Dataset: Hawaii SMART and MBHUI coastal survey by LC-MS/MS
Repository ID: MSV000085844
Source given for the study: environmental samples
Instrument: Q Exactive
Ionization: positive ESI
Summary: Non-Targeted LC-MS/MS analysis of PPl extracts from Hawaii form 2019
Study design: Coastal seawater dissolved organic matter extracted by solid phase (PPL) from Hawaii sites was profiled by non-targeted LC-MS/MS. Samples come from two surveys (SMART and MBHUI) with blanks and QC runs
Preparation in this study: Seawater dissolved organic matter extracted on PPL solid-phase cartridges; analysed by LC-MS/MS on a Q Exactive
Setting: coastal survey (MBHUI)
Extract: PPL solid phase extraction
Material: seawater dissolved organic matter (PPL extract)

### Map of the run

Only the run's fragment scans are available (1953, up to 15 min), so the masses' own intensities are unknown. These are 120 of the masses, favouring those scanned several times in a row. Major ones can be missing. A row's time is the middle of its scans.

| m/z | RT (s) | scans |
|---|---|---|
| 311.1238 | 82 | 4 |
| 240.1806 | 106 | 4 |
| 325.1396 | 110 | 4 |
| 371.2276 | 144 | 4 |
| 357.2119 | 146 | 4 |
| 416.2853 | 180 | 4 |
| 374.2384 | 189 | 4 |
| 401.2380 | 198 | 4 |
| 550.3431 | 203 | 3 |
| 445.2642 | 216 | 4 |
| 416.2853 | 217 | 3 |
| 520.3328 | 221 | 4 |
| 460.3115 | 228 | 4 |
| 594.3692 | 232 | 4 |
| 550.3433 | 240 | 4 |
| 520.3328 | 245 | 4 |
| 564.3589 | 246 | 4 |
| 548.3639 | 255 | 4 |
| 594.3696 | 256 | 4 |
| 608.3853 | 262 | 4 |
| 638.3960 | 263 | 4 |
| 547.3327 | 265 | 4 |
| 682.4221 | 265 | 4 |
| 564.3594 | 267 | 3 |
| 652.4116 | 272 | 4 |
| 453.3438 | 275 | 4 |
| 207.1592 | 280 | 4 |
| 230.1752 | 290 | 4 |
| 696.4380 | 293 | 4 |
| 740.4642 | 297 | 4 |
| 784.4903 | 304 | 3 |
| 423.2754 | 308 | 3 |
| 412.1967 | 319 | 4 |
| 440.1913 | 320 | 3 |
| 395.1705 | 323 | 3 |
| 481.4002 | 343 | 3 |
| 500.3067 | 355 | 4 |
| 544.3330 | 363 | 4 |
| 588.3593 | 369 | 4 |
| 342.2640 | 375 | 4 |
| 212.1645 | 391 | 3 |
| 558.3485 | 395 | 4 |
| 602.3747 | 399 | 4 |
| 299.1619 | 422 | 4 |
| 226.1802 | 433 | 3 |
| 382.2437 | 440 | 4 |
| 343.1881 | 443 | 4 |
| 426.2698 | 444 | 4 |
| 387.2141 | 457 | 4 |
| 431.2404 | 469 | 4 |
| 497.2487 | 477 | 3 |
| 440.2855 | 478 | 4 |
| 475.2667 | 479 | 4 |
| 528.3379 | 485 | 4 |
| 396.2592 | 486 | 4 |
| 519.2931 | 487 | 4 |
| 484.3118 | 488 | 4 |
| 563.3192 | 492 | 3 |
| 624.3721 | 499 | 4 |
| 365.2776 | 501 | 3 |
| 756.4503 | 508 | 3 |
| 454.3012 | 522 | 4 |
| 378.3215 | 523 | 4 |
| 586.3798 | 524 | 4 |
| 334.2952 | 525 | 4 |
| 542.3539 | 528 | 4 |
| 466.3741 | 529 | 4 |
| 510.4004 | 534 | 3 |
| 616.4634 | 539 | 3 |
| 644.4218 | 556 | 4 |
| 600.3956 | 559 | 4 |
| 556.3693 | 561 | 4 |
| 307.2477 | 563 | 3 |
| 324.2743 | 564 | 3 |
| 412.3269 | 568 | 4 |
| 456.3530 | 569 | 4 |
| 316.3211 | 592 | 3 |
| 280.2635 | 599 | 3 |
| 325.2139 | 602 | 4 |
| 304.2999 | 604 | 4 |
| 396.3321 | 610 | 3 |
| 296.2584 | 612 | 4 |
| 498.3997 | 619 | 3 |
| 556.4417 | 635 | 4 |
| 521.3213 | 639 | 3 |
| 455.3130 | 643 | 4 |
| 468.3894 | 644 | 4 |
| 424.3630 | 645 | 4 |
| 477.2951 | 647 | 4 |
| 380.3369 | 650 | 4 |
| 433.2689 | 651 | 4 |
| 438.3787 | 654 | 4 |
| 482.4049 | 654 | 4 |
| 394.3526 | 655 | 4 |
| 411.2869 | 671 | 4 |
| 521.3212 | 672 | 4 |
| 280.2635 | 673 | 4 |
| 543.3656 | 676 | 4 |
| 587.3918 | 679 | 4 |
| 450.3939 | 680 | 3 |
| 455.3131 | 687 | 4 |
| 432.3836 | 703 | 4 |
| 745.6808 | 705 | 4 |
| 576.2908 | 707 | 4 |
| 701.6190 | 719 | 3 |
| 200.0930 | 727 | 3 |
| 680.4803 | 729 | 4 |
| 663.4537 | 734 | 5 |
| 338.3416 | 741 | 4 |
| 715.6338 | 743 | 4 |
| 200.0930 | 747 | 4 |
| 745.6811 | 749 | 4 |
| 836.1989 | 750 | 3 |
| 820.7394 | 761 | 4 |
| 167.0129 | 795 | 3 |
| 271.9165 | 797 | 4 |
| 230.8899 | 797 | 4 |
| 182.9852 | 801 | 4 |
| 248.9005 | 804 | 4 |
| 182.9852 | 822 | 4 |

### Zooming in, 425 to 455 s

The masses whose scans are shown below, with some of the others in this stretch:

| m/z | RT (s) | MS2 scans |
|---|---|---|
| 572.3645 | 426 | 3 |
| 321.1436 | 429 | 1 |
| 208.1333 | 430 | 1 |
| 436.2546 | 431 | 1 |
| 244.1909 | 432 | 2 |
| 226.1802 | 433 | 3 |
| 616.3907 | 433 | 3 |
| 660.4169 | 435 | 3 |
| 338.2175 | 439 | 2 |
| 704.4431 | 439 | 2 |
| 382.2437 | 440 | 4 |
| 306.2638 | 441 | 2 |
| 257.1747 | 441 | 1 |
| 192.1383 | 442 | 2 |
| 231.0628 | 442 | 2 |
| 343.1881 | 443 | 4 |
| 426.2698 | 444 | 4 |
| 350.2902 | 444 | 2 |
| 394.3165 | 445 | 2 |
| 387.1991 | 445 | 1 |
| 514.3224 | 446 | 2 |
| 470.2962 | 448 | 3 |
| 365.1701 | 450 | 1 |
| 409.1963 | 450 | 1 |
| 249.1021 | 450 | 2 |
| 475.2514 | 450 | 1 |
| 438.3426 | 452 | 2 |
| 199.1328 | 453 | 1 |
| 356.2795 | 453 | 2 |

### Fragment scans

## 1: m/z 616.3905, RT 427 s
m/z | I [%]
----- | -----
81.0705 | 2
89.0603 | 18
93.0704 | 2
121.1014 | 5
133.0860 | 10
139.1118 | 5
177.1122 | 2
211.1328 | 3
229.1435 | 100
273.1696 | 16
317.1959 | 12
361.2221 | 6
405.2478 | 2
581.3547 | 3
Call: Ion C28H58NO13+, likely [M+NH4]+ of C28H54O13; structure open.
Chance of each structure for C28H54O13 [M+NH4]+:
  O=C(CCCCCCCCC(=O)OCCOCCOCCOCCOCCO)OCCOCCOCCOCCO (in silico) (0.09)
  O=C(O)CCCCCCCCC(=O)OCCOCCOCCOCCOCCOCCOCCOCCOCCO (in silico) (0.07)
  not listed (0.84)
Fragment ions:
  317.1959 C16H29O6+
  273.1696 C14H25O5+
  229.1435 C12H21O4+
  139.1118 C9H15O+
  121.1014 C9H13+
  89.0603 C4H9O2+

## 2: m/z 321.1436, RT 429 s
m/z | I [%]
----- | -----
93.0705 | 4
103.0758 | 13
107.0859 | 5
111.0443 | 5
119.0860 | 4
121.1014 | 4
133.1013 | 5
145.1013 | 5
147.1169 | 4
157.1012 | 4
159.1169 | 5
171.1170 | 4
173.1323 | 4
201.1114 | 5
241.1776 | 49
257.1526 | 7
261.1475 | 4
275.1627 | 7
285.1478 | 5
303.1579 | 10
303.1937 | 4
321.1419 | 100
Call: Precursor loses HPO3 to 241.1776. Small ions: 159.1169 C12H15+, 157.1012 C12H13+, 147.1169 C11H15+, 145.1013 C11H13+, 121.1014 C9H13+, 119.0860 C9H11+, 111.0443 C6H7O2+, 107.0859 C8H11+, 103.0758 C5H11O2+, 93.0705 C7H9+. Tentative formulas, best first: C12H27NaO6P+, score 0.14. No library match.

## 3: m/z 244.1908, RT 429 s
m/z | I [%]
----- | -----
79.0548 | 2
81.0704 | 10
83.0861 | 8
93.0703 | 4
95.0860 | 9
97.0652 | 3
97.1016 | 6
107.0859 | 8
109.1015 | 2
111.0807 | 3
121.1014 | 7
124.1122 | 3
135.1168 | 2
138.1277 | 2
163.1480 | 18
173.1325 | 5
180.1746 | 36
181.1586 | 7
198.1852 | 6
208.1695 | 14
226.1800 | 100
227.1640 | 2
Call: Ion C13H26NO3+, likely [M+H]+ of C13H25NO3; structure open.
Chance of each structure for C13H25NO3 [M+H]+:
  13-amino-13-oxotridecanoic acid, NC(=O)CCCCCCCCCCCC(=O)O (in silico) (0.21)
  not listed (0.79)
Fragment ions:
  226.1800 C13H24NO2+ (H2O lost)
  208.1695 C13H22NO+ (2 H2O lost)
  198.1852 C12H24NO+ (CH2O2 lost)
  181.1586 C12H21O+ (CH5NO2 lost)
  180.1746 C12H22N+ (CH2O2 + H2O lost)
  173.1325 C13H17+
  163.1480 C12H19+
  121.1014 C9H13+
  107.0859 C8H11+
  97.1016 C7H13+
  95.0860 C7H11+
  93.0703 C7H9+
  83.0861 C6H11+
  81.0704 C6H9+

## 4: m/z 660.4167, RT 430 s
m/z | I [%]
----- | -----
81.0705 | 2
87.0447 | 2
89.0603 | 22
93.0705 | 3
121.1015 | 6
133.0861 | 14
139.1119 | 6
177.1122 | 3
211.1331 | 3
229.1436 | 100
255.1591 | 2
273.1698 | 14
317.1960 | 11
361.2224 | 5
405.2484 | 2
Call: Ion C30H62NO14+, likely [M+NH4]+ of C30H58O14; structure open.
Chance of each structure for C30H58O14 [M+NH4]+:
  O=C(CCCCCCCCC(=O)OCCOCCOCCOCCOCCO)OCCOCCOCCOCCOCCO (in silico) (0.11)
  O=C(O)CCCCCCCCC(=O)OCCOCCOCCOCCOCCOCCOCCOCCOCCOCCO (in silico) (0.05)
  not listed (0.84)
Fragment ions:
  361.2224 C18H33O7+
  317.1960 C16H29O6+
  273.1698 C14H25O5+
  229.1436 C12H21O4+
  139.1119 C9H15O+
  121.1015 C9H13+
  89.0603 C4H9O2+

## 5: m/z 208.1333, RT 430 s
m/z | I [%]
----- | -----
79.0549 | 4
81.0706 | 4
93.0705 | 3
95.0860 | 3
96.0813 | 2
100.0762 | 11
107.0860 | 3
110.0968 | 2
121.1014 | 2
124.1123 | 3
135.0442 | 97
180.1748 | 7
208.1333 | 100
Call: The ion is C12H18NO2+.
Fragment ions:
  208.1333 C12H18NO2+ precursor
  135.0442 C8H7O2+ (C4H11N lost)
  100.0762 C5H10NO+
  79.0549 C6H7+

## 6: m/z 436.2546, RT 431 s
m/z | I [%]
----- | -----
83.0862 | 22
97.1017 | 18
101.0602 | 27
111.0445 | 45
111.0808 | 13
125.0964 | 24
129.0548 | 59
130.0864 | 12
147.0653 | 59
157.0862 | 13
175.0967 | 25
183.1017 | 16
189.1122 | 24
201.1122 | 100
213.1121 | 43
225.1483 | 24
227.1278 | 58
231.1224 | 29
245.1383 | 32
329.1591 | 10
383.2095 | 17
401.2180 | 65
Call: [M+NH4]+ of C20H34O9; best candidate, uncertain: (AA-BD)2 linear, O=C(O)CCCCC(=O)OCCCCOC(=O)CCCCC(=O)OCCCCO.
Chance of each structure for C20H34O9 [M+NH4]+:
  (AA-BD)2 linear, O=C(O)CCCCC(=O)OCCCCOC(=O)CCCCC(=O)OCCCCO (0.59)
  not listed (0.41)
Fragment ions:
  401.2180 C20H33O8+ (H2O + NH3 lost)
  245.1383 C12H21O5+
  227.1278 C12H19O4+
  225.1483 C13H21O3+
  213.1121 C11H17O4+
  201.1122 C10H17O4+
  189.1122 C9H17O4+
  183.1017 C10H15O3+
  175.0967 C8H15O4+
  157.0862 C8H13O3+
  147.0653 C6H11O4+
  129.0548 C6H9O3+
  125.0964 C8H13O+
  111.0808 C7H11O+
  111.0445 C6H7O2+
  101.0602 C5H9O2+
  97.1017 C7H13+
  83.0862 C6H11+

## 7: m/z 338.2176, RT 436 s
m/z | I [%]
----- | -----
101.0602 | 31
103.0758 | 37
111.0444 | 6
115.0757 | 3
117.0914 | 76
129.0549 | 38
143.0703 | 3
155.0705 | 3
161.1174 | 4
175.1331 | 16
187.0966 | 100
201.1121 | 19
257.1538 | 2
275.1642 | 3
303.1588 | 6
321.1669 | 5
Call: Ion C15H32NO7+, likely [M+NH4]+ of C15H28O7; structure open.
Fragment ions:
  175.1331 C9H19O3+
  129.0549 C6H9O3+
  117.0914 C6H13O2+
  111.0444 C6H7O2+
  103.0758 C5H11O2+
  101.0602 C5H9O2+

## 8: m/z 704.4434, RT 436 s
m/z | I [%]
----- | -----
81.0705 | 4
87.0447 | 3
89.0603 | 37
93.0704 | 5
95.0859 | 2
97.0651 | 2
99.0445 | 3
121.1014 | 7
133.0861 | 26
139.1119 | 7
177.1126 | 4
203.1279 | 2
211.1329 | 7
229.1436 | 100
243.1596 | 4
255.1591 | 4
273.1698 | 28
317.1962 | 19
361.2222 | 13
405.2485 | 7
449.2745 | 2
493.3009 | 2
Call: Ion C32H66NO15+, likely [M+NH4]+ of C32H62O15; structure open.
Chance of each structure for C32H62O15 [M+NH4]+:
  O=C(O)CCCCCCCCC(=O)OCCOCCOCCOCCOCCOCCOCCOCCOCCOCCOCCO (in silico) (0.12)
  O=C(CCCCCCCCC(=O)OCCOCCOCCOCCOCCOCCO)OCCOCCOCCOCCOCCO (in silico) (0.04)
  not listed (0.84)
Fragment ions:
  361.2222 C18H33O7+
  317.1962 C16H29O6+
  273.1698 C14H25O5+
  255.1591 C14H23O4+
  243.1596 C13H23O4+
  229.1436 C12H21O4+
  211.1329 C12H19O3+
  177.1126 C8H17O4+
  139.1119 C9H15O+
  121.1014 C9H13+
  93.0704 C7H9+
  89.0603 C4H9O2+

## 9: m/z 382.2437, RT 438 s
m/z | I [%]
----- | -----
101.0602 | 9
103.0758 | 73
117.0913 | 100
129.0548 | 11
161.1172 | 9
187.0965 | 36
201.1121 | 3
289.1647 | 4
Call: Ion C17H36NO8+, likely [M+NH4]+ of C17H32O8; structure open.
Fragment ions:
  187.0965 C9H15O4+
  161.1172 C8H17O3+
  129.0548 C6H9O3+
  117.0913 C6H13O2+
  103.0758 C5H11O2+
  101.0602 C5H9O2+

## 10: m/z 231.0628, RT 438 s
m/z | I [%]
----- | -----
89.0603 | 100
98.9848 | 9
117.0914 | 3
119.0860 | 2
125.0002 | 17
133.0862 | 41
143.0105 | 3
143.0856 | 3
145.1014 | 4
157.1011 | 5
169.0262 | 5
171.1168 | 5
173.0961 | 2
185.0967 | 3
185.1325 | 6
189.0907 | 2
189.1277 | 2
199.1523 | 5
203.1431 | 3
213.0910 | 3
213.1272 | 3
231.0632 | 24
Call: [M+H]+ of C6H15O7P; a weak lead is 2-[2-(2-hydroxyethoxy)ethoxy]ethyl dihydrogen phosphate, O=P(O)(O)OCCOCCOCCO or something close to it.
Chance of each structure for C6H15O7P [M+H]+:
  2-[2-(2-hydroxyethoxy)ethoxy]ethyl dihydrogen phosphate, O=P(O)(O)OCCOCCOCCO (0.29)
  not listed (0.71)
Fragment ions:
  231.0632 C6H16O7P+ precursor
  169.0262 C4H10O5P+ (C2H6O2 lost)
  125.0002 C2H6O4P+
  98.9848 H4O4P+
  89.0603 C4H9O2+

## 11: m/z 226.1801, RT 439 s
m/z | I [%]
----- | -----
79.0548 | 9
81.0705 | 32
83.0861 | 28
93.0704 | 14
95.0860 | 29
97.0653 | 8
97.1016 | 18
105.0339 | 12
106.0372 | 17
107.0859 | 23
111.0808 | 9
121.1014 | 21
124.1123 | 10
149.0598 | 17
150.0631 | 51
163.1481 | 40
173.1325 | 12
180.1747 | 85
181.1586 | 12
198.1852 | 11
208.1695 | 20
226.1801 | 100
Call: Comes out with scan 3, and the two masses fit one molecule, C13H25NO3, as [M+H]+ there and [M+H-H2O]+ here. That would make the ion C13H24NO2+.
Fragment ions:
  226.1801 C13H24NO2+ precursor
  208.1695 C13H22NO+ (H2O lost)
  198.1852 C12H24NO+ (CO lost)
  181.1586 C12H21O+ (CH3NO lost)
  180.1747 C12H22N+ (CH2O2 lost)
  173.1325 C13H17+ (2 H2O + NH3 lost)
  163.1481 C12H19+ (CH5NO2 lost)
  124.1123 C8H14N+
  121.1014 C9H13+
  111.0808 C7H11O+
  107.0859 C8H11+
  105.0339 C7H5O+
  97.1016 C7H13+
  97.0653 C6H9O+
  95.0860 C7H11+
  93.0704 C7H9+
  83.0861 C6H11+
  81.0705 C6H9+
  79.0548 C6H7+

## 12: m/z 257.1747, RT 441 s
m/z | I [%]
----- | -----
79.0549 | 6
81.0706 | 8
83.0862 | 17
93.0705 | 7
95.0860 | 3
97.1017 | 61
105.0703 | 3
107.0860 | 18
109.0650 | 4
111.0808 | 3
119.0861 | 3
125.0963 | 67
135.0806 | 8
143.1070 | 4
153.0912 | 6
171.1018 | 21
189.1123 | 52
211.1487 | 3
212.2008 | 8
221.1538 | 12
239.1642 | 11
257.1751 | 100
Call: The ion is C14H25O4+.
Chance of each structure for C14H24O4 [M+H]+:
  1,7-dioxacyclohexadecane-8,16-dione, O=C1CCCCCCCC(=O)OCCCCCO1 (0.13)
  3,3-dimethyl-1,5-dioxacyclotetradecane-6,14-dione, CC1(C)COC(=O)CCCCCCCC(=O)OC1 (0.13)
  not listed (0.74)
Fragment ions:
  257.1751 C14H25O4+ precursor
  239.1642 C14H23O3+ (H2O lost)
  221.1538 C14H21O2+ (2 H2O lost)
  189.1123 C9H17O4+ (C5H8 lost)
  171.1018 C9H15O3+ (C5H10O lost)
  153.0912 C9H13O2+
  143.1070 C8H15O2+
  135.0806 C9H11O+
  125.0963 C8H13O+
  119.0861 C9H11+
  111.0808 C7H11O+
  109.0650 C7H9O+
  107.0860 C8H11+
  105.0703 C8H9+
  97.1017 C7H13+
  95.0860 C7H11+
  93.0705 C7H9+
  83.0862 C6H11+
  81.0706 C6H9+
  79.0549 C6H7+

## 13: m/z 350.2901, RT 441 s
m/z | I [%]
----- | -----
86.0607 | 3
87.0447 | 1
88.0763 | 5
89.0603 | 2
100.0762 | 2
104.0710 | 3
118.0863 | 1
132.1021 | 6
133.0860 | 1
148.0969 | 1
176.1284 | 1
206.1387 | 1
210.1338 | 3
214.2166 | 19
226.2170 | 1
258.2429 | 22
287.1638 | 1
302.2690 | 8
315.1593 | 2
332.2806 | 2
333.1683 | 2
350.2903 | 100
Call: The ion is C18H40NO5+.
Fragment ions:
  350.2903 C18H40NO5+ precursor
  332.2806 C18H38NO4+ (H2O lost)
  302.2690 C17H36NO3+ (CH4O2 lost)
  258.2429 C15H32NO2+ (C3H8O3 lost)
  214.2166 C13H28NO+
  210.1338 C8H20NO5+
  206.1387 C9H20NO4+
  176.1284 C8H18NO3+
  148.0969 C6H14NO3+
  132.1021 C6H14NO2+
  118.0863 C5H12NO2+
  104.0710 C4H10NO2+
  100.0762 C5H10NO+
  88.0763 C4H10NO+
  87.0447 C4H7O2+
  86.0607 C4H8NO+

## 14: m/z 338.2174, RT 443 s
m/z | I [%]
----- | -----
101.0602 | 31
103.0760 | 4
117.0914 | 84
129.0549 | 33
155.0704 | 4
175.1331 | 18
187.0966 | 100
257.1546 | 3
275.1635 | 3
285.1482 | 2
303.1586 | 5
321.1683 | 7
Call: Ion C15H32NO7+, likely [M+NH4]+ of C15H28O7; structure open.
Fragment ions:
  175.1331 C9H19O3+
  129.0549 C6H9O3+
  117.0914 C6H13O2+
  103.0760 C5H11O2+
  101.0602 C5H9O2+

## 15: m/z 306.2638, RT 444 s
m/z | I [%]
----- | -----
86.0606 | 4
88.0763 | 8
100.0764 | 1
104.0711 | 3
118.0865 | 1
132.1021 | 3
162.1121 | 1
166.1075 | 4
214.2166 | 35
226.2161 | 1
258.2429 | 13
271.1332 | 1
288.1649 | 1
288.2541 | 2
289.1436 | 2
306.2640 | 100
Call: Tentative composition C16H36NO4+.
Fragment ions:
  306.2640 C16H36NO4+ precursor
  288.2541 C16H34NO3+ (H2O lost)
  258.2429 C15H32NO2+ (CH4O2 lost)
  214.2166 C13H28NO+ (C3H8O3 lost)
  166.1075 C6H16NO4+
  132.1021 C6H14NO2+
  104.0711 C4H10NO2+
  88.0763 C4H10NO+
  86.0606 C4H8NO+

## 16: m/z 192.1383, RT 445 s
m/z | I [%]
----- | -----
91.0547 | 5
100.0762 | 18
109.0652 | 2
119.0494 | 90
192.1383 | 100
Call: [M+H]+ of C12H17NO: DEET, CCN(CC)C(=O)c1cccc(C)c1, or an isomer much like it. Likely class: Benzene and substituted derivatives.
Chance of each structure for C12H17NO [M+H]+:
  DEET, CCN(CC)C(=O)c1cccc(C)c1 (0.47)
  not listed (0.53)
Fragment ions:
  192.1383 C12H18NO+ precursor
  119.0494 C8H7O+ (C4H11N lost)
  100.0762 C5H10NO+ (C7H8 lost)
  91.0547 C7H7+

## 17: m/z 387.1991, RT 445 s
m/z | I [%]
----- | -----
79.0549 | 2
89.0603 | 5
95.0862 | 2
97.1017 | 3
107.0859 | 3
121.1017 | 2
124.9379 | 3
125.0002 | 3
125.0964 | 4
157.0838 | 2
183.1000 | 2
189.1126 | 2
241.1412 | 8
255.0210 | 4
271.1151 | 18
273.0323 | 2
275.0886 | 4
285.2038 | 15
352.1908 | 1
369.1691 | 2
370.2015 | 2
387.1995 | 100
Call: Elutes with scan 9, and the two masses fit one molecule, C17H32O8, as [M+NH4]+ there and [M+Na]+ here. So this ion is probably C17H32NaO8+.
Fragment ions:
  387.1995 C17H32NaO8+ precursor
  285.2038 C14H30NaO4+
  271.1151 C11H20NaO6+
  241.1412 C11H22NaO4+
  189.1126 C9H17O4+
  183.1000 C8H16NaO3+
  157.0838 C6H14NaO3+
  125.0964 C8H13O+
  121.1017 C9H13+
  107.0859 C8H11+
  97.1017 C7H13+
  95.0862 C7H11+
  89.0603 C4H9O2+
  79.0549 C6H7+

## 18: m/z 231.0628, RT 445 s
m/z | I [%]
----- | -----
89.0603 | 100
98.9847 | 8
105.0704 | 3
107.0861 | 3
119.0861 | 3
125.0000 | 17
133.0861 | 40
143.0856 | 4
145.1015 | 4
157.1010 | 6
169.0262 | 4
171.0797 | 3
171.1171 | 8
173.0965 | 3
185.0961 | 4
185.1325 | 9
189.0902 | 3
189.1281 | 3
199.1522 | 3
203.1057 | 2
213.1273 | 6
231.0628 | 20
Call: [M+H]+ of C6H15O7P; a weak lead is 2-[2-(2-hydroxyethoxy)ethoxy]ethyl dihydrogen phosphate, O=P(O)(O)OCCOCCOCCO or something close to it.
Chance of each structure for C6H15O7P [M+H]+:
  2-[2-(2-hydroxyethoxy)ethoxy]ethyl dihydrogen phosphate, O=P(O)(O)OCCOCCOCCO (0.29)
  not listed (0.71)
Fragment ions:
  231.0628 C6H16O7P+ precursor
  169.0262 C4H10O5P+ (C2H6O2 lost)
  125.0000 C2H6O4P+
  98.9847 H4O4P+
  89.0603 C4H9O2+

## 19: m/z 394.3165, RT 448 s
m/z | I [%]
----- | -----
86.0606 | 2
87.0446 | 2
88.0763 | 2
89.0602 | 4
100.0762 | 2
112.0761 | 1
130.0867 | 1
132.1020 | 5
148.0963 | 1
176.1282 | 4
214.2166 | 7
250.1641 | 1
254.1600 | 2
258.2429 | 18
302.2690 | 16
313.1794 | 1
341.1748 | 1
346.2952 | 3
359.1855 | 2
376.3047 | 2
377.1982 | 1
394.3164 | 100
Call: Tentative composition C20H44NO6+.
Fragment ions:
  394.3164 C20H44NO6+ precursor
  346.2952 C19H40NO4+ (CH4O2 lost)
  302.2690 C17H36NO3+ (C3H8O3 lost)
  258.2429 C15H32NO2+
  254.1600 C10H24NO6+
  214.2166 C13H28NO+
  176.1282 C8H18NO3+
  148.0963 C6H14NO3+
  132.1020 C6H14NO2+
  130.0867 C6H12NO2+
  112.0761 C6H10NO+
  100.0762 C5H10NO+
  89.0602 C4H9O2+
  88.0763 C4H10NO+
  87.0446 C4H7O2+
  86.0606 C4H8NO+

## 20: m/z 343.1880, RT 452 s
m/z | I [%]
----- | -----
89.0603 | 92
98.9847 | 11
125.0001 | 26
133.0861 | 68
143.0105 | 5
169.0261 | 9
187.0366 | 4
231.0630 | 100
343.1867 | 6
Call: Ion C14H32O7P+, likely [M+H]+ of C14H31O7P; structure open. Likely class: Organic phosphoric acids and derivatives.
Chance of each structure for C14H31O7P [M+H]+:
  2-[2-(2-octoxyethoxy)ethoxy]ethyl dihydrogen phosphate, CCCCCCCCOCCOCCOCCOP(=O)(O)O (0.09)
  CCCCCCCCOP(=O)(O)OCCOCCOCCO (in silico) (0.04)
  not listed (0.87)
Fragment ions:
  343.1867 C14H32O7P+ precursor
  231.0630 C6H16O7P+
  187.0366 C4H12O6P+
  169.0261 C4H10O5P+
  143.0105 C2H8O5P+
  125.0001 C2H6O4P+
  98.9847 H4O4P+
  89.0603 C4H9O2+

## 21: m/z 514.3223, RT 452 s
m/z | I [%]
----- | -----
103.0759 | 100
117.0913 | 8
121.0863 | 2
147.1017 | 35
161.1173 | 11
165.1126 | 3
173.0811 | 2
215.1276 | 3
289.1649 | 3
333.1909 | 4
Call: Ion C23H48NO11+, likely [M+NH4]+ of C23H44O11; structure open.
Fragment ions:
  161.1173 C8H17O3+
  147.1017 C7H15O3+
  117.0913 C6H13O2+
  103.0759 C5H11O2+

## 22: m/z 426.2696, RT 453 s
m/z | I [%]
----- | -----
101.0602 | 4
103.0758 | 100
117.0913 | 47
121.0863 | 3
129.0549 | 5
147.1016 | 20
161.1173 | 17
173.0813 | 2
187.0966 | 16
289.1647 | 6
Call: Ion C19H40NO9+, likely [M+NH4]+ of C19H36O9; structure open.
Fragment ions:
  187.0966 C9H15O4+
  161.1173 C8H17O3+
  147.1016 C7H15O3+
  129.0549 C6H9O3+
  117.0913 C6H13O2+
  103.0758 C5H11O2+
  101.0602 C5H9O2+

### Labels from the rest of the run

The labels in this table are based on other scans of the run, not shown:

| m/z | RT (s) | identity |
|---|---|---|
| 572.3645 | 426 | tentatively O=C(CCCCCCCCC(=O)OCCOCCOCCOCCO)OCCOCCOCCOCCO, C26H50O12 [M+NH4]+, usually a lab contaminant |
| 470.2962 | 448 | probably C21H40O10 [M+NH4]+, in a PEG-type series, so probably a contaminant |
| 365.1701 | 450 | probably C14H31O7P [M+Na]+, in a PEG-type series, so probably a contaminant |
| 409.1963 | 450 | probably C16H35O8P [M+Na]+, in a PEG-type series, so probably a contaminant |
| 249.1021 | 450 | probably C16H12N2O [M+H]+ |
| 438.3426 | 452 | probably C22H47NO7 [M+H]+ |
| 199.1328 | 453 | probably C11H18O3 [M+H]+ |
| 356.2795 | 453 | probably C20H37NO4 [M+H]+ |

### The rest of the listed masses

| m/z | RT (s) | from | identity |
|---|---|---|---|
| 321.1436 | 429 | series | likely a PEG-type polymer or detergent, one of a series with steps of C2H4O |
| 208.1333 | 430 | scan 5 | C12H18NO2+ |
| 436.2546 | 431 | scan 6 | tentatively (AA-BD)2 linear, C20H34O9 [M+NH4]+, usually a lab contaminant |
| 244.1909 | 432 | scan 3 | probably C13H25NO3 [M+H]+ |
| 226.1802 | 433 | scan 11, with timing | probably [M+H-H2O]+ of the molecule that gives 244.1909 (C13H25NO3) |
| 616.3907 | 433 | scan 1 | probably C28H54O13 [M+NH4]+, in a PEG-type series, so probably a contaminant |
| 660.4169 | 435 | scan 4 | probably C30H58O14 [M+NH4]+, in a PEG-type series, so probably a contaminant |
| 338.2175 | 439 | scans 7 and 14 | probably C15H28O7 [M+NH4]+, in a PEG-type series, so probably a contaminant |
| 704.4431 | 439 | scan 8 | probably C32H62O15 [M+NH4]+, in a PEG-type series, so probably a contaminant |
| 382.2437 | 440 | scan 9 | probably C17H32O8 [M+NH4]+, in a PEG-type series, so probably a contaminant |
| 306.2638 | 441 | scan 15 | tentatively C16H36NO4+ |
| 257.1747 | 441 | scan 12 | C14H25O4+ |
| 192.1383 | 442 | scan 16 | DEET or an isomer, C12H17NO [M+H]+ |
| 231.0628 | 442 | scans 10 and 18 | tentatively 2-[2-(2-hydroxyethoxy)ethoxy]ethyl dihydrogen phosphate or an isomer, C6H15O7P [M+H]+, usually a lab contaminant |
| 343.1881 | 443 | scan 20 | probably C14H31O7P [M+H]+, in a PEG-type series, so probably a contaminant |
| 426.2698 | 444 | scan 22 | probably C19H36O9 [M+NH4]+, in a PEG-type series, so probably a contaminant |
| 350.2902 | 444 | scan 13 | C18H40NO5+ |
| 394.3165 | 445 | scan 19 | tentatively C20H44NO6+ |
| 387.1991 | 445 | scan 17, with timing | probably [M+Na]+ of the molecule that gives 382.2437 (C17H32O8), in a PEG-type series, so probably a contaminant |
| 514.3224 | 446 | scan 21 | probably C23H44O11 [M+NH4]+, in a PEG-type series, so probably a contaminant |
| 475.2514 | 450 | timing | probably [M+Na]+ of the molecule that gives 470.2962 (C21H40O10), in a PEG-type series, so probably a contaminant |

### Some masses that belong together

- At 432 s, 2 masses probably come from one molecule, C13H25NO3: 244.1909 [M+H]+ and 226.1802 [M+H-H2O]+.
- At 440 s, 2 masses probably come from one molecule, C17H32O8, in a PEG-type series, so probably a contaminant: 382.2437 [M+NH4]+ and 387.1991 [M+Na]+.
- At 448 s, 2 masses probably come from one molecule, C21H40O10, in a PEG-type series, so probably a contaminant: 470.2962 [M+NH4]+ and 475.2514 [M+Na]+.